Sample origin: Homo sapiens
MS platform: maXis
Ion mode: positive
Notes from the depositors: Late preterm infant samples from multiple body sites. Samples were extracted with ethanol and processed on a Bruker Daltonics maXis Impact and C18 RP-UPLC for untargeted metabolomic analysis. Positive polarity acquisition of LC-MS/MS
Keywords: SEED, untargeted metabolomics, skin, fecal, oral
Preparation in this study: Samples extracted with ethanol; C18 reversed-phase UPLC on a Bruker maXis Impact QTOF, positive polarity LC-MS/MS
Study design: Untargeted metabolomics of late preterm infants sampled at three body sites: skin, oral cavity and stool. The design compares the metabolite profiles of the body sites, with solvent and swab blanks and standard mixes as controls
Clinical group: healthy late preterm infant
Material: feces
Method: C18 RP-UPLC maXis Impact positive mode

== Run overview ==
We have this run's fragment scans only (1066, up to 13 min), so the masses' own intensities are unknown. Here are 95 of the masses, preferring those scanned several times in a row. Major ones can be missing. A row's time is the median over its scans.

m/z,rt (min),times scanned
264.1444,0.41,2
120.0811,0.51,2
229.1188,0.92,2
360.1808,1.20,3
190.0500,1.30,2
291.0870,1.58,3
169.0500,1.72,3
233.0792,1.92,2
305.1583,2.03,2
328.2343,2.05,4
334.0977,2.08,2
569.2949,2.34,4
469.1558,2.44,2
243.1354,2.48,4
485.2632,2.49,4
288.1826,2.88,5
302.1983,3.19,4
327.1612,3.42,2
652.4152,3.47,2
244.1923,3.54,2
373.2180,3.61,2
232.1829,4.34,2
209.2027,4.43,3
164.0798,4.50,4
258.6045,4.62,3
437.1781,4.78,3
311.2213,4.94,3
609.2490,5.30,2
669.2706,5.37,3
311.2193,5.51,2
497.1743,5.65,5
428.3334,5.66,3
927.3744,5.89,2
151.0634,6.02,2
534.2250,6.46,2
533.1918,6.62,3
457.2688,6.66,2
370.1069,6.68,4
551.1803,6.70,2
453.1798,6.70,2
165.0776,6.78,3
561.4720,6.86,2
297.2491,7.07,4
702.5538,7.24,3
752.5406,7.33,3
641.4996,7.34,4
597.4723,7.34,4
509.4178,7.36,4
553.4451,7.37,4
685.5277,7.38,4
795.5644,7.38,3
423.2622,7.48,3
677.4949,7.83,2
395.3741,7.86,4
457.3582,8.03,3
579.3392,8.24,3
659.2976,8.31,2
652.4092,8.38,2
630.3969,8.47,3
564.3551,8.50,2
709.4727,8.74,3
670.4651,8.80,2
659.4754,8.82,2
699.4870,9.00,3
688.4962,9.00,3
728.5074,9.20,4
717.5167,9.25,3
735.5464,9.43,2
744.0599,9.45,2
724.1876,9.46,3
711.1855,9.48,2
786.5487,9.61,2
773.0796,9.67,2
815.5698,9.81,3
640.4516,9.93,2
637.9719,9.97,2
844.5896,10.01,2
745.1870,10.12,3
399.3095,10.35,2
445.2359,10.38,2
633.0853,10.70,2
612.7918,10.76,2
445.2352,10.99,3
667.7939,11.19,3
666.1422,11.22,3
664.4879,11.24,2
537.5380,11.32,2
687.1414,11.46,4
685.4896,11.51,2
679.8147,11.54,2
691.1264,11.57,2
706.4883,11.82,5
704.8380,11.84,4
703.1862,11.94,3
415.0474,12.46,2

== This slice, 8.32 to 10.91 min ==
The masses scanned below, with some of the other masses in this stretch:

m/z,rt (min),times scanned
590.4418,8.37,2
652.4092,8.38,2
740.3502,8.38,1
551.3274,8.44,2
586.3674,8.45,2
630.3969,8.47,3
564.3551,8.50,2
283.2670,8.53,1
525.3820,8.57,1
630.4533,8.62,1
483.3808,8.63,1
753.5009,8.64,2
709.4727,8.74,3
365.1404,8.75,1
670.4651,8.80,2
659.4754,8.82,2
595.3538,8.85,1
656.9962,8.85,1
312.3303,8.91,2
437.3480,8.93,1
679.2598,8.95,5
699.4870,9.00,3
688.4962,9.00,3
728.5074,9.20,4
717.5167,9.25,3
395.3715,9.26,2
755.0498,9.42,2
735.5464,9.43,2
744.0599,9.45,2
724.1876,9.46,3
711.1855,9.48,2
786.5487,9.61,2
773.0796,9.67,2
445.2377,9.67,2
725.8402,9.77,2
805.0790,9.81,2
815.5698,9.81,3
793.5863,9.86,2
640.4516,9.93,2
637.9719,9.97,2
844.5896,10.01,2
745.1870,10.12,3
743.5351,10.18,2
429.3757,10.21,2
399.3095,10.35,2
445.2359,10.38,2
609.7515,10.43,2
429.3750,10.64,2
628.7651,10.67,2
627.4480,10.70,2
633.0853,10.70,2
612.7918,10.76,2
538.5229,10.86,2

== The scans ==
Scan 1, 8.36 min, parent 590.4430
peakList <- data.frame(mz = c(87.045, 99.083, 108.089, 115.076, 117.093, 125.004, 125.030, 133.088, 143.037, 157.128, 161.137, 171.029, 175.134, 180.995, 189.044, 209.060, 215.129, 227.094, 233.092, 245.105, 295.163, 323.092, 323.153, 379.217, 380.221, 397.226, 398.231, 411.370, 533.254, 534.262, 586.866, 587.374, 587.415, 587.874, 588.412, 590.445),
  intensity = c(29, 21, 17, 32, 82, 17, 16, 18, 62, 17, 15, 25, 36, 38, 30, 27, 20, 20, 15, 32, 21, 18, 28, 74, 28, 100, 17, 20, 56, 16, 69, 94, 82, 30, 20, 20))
Small ions: 117.093 C6H13O2+, 87.045 C4H7O2+.

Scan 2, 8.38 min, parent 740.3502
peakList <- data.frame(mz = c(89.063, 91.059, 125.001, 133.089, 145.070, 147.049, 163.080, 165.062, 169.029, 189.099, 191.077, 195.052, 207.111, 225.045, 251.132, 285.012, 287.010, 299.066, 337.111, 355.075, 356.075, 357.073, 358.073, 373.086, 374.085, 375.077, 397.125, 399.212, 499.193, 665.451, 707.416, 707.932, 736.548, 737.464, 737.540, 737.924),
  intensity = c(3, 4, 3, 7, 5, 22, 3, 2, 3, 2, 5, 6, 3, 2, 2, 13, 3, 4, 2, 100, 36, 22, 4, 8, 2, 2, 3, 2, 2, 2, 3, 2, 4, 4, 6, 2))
Reads as siloxane background ion. A better scan would help confirm this.

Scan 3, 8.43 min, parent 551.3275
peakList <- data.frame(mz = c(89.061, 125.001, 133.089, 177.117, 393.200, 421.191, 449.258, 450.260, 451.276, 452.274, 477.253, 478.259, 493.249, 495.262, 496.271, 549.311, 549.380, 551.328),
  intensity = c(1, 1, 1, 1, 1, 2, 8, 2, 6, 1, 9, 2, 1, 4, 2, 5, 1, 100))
Best ion formula, uncertain: C33H44FN2O4+. A better scan would help confirm this.

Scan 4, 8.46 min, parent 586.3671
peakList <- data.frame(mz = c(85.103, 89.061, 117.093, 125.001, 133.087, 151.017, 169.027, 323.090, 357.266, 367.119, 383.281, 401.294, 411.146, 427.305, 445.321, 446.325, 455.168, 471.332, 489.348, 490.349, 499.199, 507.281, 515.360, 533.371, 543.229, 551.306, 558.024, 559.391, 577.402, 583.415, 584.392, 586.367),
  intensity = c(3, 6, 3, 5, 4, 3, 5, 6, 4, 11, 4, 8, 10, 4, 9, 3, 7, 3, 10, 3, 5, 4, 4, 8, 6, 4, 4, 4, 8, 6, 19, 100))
Small ions: 117.093 C6H13O2+, 89.061 C4H9O2+, 85.103 C6H13+.

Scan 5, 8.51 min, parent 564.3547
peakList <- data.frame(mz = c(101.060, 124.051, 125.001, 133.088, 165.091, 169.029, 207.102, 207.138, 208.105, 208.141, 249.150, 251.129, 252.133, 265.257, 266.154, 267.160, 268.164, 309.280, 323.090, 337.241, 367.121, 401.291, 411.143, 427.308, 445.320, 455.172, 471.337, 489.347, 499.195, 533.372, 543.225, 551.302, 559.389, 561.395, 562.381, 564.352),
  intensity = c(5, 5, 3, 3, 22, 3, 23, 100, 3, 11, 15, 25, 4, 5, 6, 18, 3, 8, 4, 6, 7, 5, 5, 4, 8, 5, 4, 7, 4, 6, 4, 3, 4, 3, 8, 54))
Formula candidates: C31H50NO8+, score 0.26.

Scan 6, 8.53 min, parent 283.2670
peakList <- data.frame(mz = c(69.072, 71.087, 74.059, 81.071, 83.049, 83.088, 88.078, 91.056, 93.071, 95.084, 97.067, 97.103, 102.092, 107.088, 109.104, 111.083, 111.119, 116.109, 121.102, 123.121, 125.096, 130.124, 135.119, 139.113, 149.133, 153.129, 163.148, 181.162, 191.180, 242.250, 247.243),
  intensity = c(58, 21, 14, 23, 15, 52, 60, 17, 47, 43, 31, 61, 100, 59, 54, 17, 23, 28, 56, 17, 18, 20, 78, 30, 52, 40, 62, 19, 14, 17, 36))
Composition C18H35O2+; not identified further. A better scan would help confirm this. Much of the strong signal is not assigned to this ion.

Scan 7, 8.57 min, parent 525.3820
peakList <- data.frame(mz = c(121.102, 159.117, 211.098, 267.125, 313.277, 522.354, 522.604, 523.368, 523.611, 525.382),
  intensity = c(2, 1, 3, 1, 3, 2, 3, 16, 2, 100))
Composition C28H54NaO7+; not identified further. A better scan would help confirm this.

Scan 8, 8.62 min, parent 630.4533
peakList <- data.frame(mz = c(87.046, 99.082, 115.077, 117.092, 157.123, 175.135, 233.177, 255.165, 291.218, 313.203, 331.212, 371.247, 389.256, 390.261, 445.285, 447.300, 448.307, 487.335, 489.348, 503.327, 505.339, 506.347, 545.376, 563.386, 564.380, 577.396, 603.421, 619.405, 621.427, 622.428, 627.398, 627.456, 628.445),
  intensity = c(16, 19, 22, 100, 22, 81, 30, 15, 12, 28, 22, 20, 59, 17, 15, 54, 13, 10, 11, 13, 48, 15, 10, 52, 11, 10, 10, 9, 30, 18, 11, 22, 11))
Small ions: 115.077 C6H11O2+, 87.046 C4H7O2+.

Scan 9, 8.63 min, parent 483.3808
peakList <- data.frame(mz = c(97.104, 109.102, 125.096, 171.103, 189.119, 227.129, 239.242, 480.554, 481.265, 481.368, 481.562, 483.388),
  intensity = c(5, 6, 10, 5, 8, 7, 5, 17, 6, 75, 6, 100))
Composition C30H52NaO3+; not identified further. A better scan would help confirm this.

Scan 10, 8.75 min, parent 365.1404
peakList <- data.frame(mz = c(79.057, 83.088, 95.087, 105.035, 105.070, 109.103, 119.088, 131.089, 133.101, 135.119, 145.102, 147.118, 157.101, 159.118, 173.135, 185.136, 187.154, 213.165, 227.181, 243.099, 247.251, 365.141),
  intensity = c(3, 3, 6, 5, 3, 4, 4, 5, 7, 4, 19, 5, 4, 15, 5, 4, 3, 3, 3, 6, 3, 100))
Best ion formula, uncertain: C22H21O5+.
Assigned peaks:
- 365.141 = precursor
- 159.118 = C12H15+
- 157.101 = C12H13+
- 147.118 = C11H15+
- 145.102 = C11H13+
- 133.101 = C10H13+
- 105.070 = C8H9+
- 105.035 = C7H5O+
- 95.087 = C7H11+

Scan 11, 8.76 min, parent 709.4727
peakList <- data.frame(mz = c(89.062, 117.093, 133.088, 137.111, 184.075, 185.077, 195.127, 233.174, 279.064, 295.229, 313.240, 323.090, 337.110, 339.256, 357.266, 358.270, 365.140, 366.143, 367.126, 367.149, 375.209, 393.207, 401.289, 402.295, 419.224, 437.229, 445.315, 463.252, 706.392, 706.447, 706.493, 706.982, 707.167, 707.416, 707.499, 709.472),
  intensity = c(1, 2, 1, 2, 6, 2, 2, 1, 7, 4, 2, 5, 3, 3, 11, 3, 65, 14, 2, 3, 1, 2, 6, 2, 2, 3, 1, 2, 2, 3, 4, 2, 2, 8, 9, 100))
Formula candidates: C43H65O8+, score 0.10.

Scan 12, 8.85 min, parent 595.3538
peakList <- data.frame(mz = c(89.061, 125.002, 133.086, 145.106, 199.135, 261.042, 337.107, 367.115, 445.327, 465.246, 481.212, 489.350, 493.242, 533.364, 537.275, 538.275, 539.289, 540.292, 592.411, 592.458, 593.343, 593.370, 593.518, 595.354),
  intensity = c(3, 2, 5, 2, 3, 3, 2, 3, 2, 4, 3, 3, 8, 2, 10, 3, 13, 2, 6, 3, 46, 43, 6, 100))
Neutral losses: C4H8 to 539.289. Small ions: 89.061 C4H9O2+.

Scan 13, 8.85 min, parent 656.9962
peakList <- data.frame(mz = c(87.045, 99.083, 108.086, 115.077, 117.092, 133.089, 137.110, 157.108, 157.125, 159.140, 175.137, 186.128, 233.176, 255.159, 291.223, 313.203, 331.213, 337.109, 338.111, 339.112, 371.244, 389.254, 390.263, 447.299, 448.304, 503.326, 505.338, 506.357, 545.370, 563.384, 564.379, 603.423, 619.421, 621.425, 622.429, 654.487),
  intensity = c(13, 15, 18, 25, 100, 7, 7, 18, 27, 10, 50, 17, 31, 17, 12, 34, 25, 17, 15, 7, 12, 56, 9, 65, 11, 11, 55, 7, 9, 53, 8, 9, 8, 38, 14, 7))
Small ions: 159.140 C9H19O2+, 115.077 C6H11O2+, 87.045 C4H7O2+.

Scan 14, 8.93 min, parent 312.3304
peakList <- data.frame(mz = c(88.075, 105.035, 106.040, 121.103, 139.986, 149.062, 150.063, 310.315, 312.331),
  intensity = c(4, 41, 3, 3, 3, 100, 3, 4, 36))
Composition C20H42NO+; not identified further. A better scan would help confirm this. Much of the strong signal is not assigned to this ion.

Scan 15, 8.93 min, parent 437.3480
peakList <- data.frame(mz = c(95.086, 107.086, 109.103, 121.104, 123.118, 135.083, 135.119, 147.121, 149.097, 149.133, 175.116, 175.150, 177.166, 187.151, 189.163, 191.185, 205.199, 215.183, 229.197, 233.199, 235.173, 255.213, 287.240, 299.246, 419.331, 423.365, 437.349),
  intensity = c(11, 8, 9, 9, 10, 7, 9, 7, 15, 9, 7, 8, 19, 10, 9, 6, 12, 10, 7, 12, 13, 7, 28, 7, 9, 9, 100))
Small ions: 123.118 C9H15+, 95.086 C7H11+.

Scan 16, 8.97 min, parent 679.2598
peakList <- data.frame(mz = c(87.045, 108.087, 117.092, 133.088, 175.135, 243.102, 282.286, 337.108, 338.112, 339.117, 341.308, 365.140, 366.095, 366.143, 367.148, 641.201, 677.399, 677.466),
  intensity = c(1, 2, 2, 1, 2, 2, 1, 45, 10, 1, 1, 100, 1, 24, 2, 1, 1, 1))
Formula candidates: C33H43O15+, score 0.20; C31H44NaO15+, score 0.11.

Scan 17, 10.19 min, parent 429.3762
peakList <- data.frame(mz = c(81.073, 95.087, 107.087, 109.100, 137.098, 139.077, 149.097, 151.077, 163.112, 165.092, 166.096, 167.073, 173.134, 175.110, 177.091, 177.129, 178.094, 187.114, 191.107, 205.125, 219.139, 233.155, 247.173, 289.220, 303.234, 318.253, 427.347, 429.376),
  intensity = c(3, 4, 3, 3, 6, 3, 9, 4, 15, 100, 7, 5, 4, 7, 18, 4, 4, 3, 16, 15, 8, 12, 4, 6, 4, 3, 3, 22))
Composition C29H49O2+; not identified further. Class: Prenol lipids.
Assigned peaks:
- 429.376 = precursor
- 289.220 = C19H29O2+
- 233.155 = C15H21O2+
- 219.139 = C14H19O2+
- 205.125 = C13H17O2+
- 191.107 = C12H15O2+
- 177.129 = C12H17O+
- 177.091 = C11H13O2+
- 165.092 = C10H13O2+
- 163.112 = C11H15O+
- 149.097 = C10H13O+
- 137.098 = C9H13O+
Chance of each structure:
- Cc1c(C)c2c(c(C)c1O)C=CC(C)(CCCC(C)CCCC(C)CCCC(C)C)O2 as [M+H]+ 12%
- Tocopherylquinone, CC1=C(C)C(=O)C(CCC(C)(O)CCCC(C)CCCC(C)CCCC(C)C)=C(C)C1=O as [M+H-H2O]+ 9%
- Cc1c(C)c2c(c(C)c1O)CCC(C)(CCCC(C)CCCC(C)CCCC(C)(C)O)O2 as [M+H-H2O]+ 4%
- 13-hydroxy-alpha-tocopherol, Cc1c(C)c2c(c(C)c1O)CCC(C)(CCCC(C)CCCC(C)CCCC(C)CO)O2 as [M+H-H2O]+ 3%
- something else 72%

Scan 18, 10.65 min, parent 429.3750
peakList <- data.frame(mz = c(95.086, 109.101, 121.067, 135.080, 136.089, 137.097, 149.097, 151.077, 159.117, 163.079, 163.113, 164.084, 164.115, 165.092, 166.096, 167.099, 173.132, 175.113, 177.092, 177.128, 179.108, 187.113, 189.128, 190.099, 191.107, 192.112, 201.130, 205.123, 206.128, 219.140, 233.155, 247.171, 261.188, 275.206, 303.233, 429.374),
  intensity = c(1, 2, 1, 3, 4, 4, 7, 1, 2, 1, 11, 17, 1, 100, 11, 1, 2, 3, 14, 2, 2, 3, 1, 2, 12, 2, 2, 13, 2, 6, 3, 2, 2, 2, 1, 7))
Likely formula C29H48O2 ([M+H]+, ion C29H49O2+).
Assigned peaks:
- 429.374 = precursor
- 219.140 = C14H19O2+
- 205.123 = C13H17O2+
- 191.107 = C12H15O2+
- 177.092 = C11H13O2+
- 165.092 = C10H13O2+
- 163.113 = C11H15O+
- 149.097 = C10H13O+
- 137.097 = C9H13O+

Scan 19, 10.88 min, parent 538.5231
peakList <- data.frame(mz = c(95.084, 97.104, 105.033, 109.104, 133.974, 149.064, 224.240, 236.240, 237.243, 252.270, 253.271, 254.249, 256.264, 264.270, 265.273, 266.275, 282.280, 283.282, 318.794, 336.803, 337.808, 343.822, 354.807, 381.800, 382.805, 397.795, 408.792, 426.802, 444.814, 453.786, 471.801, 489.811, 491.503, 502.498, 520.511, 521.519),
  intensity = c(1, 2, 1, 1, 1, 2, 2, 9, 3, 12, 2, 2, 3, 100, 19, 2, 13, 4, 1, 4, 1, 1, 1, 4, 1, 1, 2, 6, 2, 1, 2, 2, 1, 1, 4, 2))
The fragments point to ceramide: Cer 18:1;O2/16:0, C34H67NO3, [M+H]+.
Assigned peaks:
- 282.280 = C18H36NO+
- 264.270 = C18H34N+
- 252.270 = C17H34N+
- 236.240 = C16H30N+

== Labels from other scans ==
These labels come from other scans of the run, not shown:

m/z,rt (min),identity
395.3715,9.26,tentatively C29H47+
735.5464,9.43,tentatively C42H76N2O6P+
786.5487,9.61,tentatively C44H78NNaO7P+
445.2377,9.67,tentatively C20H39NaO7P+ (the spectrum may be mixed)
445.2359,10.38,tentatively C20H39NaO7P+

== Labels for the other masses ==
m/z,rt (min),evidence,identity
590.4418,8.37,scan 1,unknown
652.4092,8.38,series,"likely an ethoxylated polymer, in a series 44.026 Da apart in neutral mass"
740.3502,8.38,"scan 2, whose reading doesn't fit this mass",unknown
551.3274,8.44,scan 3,tentatively C33H44FN2O4+
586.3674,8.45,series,"likely an ethoxylated polymer, in a series 44.026 Da apart in neutral mass"
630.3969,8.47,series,"likely an ethoxylated polymer, in a series 44.026 Da apart in neutral mass"
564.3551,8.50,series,"likely an ethoxylated polymer, in a series 44.026 Da apart in neutral mass"
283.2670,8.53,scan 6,probably C18H35O2+ (the spectrum may be mixed)
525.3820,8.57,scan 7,probably C28H54NaO7+
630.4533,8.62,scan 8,unknown
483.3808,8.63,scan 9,probably C30H52NaO3+
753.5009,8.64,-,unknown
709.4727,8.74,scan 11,unknown
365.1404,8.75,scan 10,tentatively C22H21O5+
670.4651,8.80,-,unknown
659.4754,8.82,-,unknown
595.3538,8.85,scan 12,unknown
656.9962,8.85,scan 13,unknown
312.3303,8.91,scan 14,probably C20H42NO+ (the spectrum may be mixed)
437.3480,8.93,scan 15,unknown
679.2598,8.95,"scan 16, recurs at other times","unknown (perhaps background, or a peak's tail)"
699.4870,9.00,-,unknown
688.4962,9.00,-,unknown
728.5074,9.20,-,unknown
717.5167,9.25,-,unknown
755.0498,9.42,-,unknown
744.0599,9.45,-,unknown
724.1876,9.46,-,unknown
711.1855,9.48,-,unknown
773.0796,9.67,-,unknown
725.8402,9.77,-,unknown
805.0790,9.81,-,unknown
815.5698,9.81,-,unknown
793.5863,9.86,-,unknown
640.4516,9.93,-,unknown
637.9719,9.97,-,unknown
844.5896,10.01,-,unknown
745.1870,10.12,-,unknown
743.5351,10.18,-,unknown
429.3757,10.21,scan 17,C29H49O2+
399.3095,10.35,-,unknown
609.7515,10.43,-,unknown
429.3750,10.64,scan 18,probably C29H48O2 [M+H]+
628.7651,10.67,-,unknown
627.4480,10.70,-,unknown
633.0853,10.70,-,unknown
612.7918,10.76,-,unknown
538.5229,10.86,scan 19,"Cer 18:1;O2/16:0, C34H67NO3 [M+H]+"